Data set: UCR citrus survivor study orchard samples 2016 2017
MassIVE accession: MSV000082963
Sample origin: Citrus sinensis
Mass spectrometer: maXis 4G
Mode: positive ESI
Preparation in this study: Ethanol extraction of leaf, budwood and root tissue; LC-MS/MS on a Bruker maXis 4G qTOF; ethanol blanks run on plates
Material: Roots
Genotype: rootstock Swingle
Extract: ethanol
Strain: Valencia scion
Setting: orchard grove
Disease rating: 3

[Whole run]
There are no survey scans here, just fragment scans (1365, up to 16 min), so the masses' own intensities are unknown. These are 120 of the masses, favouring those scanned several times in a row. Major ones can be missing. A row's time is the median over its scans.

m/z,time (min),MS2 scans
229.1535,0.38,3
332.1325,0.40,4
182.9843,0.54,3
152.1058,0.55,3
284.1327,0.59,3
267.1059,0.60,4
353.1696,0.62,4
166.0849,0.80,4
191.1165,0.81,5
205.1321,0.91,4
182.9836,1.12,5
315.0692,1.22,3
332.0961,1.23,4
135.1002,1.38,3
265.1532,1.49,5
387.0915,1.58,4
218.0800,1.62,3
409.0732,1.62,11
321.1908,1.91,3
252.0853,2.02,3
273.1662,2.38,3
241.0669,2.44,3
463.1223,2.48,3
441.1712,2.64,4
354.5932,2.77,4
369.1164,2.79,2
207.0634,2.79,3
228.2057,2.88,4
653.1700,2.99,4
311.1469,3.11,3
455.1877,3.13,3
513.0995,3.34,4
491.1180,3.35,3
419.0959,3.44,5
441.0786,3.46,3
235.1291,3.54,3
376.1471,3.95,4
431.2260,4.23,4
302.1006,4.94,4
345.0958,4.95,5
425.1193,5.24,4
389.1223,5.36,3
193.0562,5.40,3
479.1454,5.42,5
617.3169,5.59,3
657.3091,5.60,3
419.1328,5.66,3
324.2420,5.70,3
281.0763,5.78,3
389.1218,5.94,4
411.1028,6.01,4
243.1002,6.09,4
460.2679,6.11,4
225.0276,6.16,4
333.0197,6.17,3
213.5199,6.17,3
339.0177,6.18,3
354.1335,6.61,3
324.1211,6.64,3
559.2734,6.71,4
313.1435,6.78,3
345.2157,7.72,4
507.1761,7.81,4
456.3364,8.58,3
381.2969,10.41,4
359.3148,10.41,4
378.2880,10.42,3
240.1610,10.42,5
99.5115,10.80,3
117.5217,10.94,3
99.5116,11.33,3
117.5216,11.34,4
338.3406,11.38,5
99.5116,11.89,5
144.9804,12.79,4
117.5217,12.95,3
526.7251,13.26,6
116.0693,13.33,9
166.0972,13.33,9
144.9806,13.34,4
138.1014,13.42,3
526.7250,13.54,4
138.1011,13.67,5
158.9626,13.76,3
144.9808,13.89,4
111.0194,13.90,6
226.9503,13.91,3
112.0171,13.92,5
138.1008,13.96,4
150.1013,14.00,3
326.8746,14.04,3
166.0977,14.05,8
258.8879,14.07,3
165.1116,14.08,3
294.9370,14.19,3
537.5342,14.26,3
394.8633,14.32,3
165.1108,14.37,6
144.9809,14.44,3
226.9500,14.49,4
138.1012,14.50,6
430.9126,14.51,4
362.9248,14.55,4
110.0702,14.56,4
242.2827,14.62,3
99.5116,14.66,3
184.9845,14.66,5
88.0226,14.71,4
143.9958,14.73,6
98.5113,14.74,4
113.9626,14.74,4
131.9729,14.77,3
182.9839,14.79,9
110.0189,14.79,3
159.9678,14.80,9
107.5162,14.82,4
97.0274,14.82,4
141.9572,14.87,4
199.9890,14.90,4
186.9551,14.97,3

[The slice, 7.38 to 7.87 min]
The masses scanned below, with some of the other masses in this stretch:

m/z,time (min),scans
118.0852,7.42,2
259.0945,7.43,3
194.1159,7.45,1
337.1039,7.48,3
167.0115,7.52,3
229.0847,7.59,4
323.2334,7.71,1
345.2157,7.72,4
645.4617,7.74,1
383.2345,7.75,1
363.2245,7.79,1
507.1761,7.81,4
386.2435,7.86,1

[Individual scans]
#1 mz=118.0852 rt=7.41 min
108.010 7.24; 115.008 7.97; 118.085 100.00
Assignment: Tentative composition C5H12NO2+. This scan alone may not settle the call.

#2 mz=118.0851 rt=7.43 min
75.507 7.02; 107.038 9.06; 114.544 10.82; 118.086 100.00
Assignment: Tentative composition C5H12NO2+. This scan alone may not settle the call.

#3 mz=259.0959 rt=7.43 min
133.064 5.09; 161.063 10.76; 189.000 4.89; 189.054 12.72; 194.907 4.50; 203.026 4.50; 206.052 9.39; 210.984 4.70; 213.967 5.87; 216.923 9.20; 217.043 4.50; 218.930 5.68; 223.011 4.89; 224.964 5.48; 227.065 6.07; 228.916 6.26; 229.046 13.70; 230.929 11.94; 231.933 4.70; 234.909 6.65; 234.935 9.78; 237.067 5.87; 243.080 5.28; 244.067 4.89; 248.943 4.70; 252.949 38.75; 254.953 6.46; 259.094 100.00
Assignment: Composition C15H15O4+; not identified further. This scan alone may not settle the call.

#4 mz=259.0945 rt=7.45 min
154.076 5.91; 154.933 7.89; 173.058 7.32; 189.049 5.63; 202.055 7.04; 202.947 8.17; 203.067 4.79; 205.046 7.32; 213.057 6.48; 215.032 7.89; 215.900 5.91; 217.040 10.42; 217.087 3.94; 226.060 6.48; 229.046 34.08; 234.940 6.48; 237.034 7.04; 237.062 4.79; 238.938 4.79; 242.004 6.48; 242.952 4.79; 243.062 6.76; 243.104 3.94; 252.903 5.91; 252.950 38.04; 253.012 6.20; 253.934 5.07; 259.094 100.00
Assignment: Tentative composition C15H15O4+. This scan alone may not settle the call.

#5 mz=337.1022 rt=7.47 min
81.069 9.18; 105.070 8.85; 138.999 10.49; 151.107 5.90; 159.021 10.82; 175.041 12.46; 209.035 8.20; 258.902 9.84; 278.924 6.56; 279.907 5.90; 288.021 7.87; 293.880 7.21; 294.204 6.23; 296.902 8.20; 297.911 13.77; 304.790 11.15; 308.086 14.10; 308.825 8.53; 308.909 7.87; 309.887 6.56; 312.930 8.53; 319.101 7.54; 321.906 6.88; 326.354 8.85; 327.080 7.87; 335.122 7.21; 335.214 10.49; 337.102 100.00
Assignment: Tentative composition C18H18NaO5+. This ion alone may not settle the call.

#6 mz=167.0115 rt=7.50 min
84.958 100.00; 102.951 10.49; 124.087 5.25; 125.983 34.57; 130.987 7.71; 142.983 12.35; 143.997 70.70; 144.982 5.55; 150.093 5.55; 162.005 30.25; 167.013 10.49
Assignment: Likely inorganic or metal-containing ion. (p = 0.80)

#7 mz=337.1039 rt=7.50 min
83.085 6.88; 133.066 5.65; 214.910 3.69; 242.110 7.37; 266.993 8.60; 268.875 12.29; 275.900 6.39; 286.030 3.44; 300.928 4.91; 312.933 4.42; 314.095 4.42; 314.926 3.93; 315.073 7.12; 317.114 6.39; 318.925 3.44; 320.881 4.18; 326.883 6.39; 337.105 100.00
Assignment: Tentative composition C18H18NaO5+. This ion alone may not settle the call.

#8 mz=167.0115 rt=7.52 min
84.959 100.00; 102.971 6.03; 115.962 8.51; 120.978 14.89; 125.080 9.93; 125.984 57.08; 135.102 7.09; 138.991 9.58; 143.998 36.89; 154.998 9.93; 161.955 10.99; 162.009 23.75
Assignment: Likely inorganic or metal-containing ion. (p = 0.80)

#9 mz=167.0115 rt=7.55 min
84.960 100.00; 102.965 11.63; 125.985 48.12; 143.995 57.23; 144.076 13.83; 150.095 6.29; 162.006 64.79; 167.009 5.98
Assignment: Likely inorganic or metal-containing ion. (p = 0.80)

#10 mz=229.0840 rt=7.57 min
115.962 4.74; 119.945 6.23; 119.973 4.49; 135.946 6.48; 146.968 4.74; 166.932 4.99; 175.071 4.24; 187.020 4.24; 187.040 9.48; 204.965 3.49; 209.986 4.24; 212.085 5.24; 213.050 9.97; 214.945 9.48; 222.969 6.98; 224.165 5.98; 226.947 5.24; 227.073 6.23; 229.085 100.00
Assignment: Composition C14H13O3+; not identified further. This scan alone may not settle the call.

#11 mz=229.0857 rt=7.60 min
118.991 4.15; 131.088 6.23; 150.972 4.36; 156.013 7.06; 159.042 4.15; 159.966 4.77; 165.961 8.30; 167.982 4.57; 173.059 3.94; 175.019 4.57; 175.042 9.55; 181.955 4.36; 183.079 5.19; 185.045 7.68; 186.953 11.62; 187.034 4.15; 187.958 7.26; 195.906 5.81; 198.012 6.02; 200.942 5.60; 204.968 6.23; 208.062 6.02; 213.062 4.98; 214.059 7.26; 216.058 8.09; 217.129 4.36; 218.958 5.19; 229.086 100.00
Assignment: Tentative composition C14H13O3+.

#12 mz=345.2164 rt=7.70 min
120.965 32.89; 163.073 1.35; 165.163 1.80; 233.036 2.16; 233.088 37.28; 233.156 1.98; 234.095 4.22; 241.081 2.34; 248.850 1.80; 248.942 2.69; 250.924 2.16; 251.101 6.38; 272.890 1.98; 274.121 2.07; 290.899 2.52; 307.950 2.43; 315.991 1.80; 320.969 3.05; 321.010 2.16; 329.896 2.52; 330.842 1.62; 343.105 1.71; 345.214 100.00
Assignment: Tentative composition C16H35NaO4P+. This scan alone may not settle the call.

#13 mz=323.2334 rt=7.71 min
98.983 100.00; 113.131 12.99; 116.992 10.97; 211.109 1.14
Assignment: [M+H]+ of C16H35O4P; best candidate, uncertain: Bis(2-ethylhexyl) phosphate, CCCCC(CC)COP(=O)(O)OCC(CC)CCCC. (p = 0.62).
Ranked candidates for C16H35O4P [M+H]+:
62% Bis(2-ethylhexyl) phosphate, CCCCC(CC)COP(=O)(O)OCC(CC)CCCC
38% something else
Assigned peaks:
98.983 = H4O4P+
113.131 = C8H17+

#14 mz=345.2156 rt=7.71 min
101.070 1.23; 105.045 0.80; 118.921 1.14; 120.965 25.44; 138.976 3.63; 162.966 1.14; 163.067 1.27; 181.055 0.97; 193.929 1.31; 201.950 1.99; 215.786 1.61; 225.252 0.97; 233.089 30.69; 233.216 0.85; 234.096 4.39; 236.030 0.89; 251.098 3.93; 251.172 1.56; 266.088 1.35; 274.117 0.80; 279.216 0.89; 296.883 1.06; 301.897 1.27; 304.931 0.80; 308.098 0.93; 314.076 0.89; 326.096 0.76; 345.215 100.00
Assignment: Appears at about the same time as scan 13, and the two masses fit one molecule, C16H35O4P, as [M+H]+ there and [M+Na]+ here. Likely Bis(2-ethylhexyl) phosphate, CCCCC(CC)COP(=O)(O)OCC(CC)CCCC (C16H35O4P, [M+Na]+).

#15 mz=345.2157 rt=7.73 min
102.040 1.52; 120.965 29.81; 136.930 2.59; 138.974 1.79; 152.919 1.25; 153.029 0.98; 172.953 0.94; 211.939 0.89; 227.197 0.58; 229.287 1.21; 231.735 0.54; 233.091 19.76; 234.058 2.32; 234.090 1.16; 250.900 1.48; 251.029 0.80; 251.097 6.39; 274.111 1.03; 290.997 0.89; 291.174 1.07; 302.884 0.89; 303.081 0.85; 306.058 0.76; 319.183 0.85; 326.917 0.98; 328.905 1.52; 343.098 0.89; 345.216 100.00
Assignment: Elutes with scan 13, and together they fit one molecule, C16H35O4P, as [M+H]+ there and [M+Na]+ here. The ion is then C16H35NaO4P+.

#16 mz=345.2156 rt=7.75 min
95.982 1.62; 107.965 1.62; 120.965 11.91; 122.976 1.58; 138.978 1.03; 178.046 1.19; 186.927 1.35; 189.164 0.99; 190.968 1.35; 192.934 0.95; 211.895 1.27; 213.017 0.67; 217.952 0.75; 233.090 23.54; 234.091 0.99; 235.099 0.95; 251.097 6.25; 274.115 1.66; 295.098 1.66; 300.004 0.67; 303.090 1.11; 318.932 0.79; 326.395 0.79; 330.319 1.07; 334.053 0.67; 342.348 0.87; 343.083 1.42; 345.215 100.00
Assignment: Comes out with scan 13, and the two masses fit one molecule, C16H35O4P, as [M+H]+ there and [M+Na]+ here. Likely Bis(2-ethylhexyl) phosphate, CCCCC(CC)COP(=O)(O)OCC(CC)CCCC (C16H35O4P, [M+Na]+). This scan alone may not settle the call. (p = 0.84).
Ranked candidates for C16H35O4P [M+Na]+:
84% Bis(2-ethylhexyl) phosphate, CCCCC(CC)COP(=O)(O)OCC(CC)CCCC
16% something else
Assigned peaks:
189.164 = C14H21+
233.090 = C8H19NaO4P+ (C8H16 lost)
345.215 = C16H35NaO4P+ precursor

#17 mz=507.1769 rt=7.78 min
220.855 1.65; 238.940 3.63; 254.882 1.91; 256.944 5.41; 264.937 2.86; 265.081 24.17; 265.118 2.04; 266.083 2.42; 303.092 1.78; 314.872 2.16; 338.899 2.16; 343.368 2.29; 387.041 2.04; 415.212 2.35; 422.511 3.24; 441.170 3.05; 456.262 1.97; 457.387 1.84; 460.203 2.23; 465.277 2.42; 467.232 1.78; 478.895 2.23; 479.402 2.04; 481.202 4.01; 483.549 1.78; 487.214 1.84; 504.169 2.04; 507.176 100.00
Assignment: Tentative composition C30H28NaO6+. This scan alone may not settle the call. (p = 0.84).
Assigned peaks:
265.081 = C15H14NaO3+
265.118 = C16H18NaO2+
507.176 = C30H28NaO6+ precursor

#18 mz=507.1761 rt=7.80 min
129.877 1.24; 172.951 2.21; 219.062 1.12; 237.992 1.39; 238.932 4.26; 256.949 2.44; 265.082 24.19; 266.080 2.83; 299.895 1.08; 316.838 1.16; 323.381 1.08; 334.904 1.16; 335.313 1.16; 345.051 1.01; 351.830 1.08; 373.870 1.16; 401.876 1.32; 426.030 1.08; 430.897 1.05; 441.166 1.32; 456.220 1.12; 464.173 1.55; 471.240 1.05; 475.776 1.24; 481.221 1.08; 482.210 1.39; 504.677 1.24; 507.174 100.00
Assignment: Tentative composition C30H28NaO6+. This scan alone may not settle the call. (p = 0.84).
Assigned peaks:
219.062 = C10H12NaO4+
265.082 = C15H14NaO3+
507.174 = C30H28NaO6+ precursor

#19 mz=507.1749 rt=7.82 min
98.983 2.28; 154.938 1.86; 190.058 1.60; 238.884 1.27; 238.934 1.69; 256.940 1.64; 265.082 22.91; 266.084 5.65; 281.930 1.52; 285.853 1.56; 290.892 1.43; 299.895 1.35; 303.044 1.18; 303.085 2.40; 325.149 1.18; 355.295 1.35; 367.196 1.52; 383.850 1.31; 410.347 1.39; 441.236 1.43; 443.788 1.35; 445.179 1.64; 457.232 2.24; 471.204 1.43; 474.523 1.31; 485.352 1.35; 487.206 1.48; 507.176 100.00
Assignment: Tentative composition C30H28NaO6+. This scan alone may not settle the call. (p = 0.83).
Assigned peaks:
265.082 = C15H14NaO3+
445.179 = C29H26NaO3+ (CH2O3 lost)
507.176 = C30H28NaO6+ precursor

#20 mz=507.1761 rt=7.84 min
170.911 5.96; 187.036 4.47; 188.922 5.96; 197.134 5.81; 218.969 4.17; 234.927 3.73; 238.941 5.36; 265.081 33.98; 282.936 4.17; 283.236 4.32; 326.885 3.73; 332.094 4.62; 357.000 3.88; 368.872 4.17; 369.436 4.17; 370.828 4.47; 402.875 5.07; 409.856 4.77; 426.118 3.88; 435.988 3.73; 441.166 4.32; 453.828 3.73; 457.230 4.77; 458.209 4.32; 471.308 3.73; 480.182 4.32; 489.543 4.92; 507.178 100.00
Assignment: Tentative composition C30H28NaO6+. This scan alone may not settle the call.

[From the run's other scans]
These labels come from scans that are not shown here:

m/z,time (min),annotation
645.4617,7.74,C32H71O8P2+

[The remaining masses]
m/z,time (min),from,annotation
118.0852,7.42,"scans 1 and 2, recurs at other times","tentatively C5H12NO2+ (perhaps background, or a peak's tail)"
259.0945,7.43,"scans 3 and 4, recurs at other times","probably C15H15O4+ (perhaps background, or a peak's tail)"
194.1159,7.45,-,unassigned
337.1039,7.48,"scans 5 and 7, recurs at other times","tentatively C18H18NaO5+ (perhaps background, or a peak's tail)"
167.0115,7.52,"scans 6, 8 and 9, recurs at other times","probably an inorganic or metal-containing ion (perhaps background, or a peak's tail)"
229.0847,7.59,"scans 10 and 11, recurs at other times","probably C14H13O3+ (perhaps background, or a peak's tail)"
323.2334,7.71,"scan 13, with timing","probably [M+H]+ of the molecule that gives 345.2157 (likely Bis(2-ethylhexyl) phosphate), usually a lab contaminant"
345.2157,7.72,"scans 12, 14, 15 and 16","likely Bis(2-ethylhexyl) phosphate, C16H35O4P [M+Na]+, usually a lab contaminant"
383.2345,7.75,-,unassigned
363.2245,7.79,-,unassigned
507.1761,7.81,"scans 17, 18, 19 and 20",tentatively C30H28NaO6+
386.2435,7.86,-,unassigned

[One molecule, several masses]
- At 7.72 min, 2 masses probably come from one molecule, likely Bis(2-ethylhexyl) phosphate (C16H35O4P), usually a lab contaminant: 345.2157 [M+Na]+ and 323.2334 [M+H]+.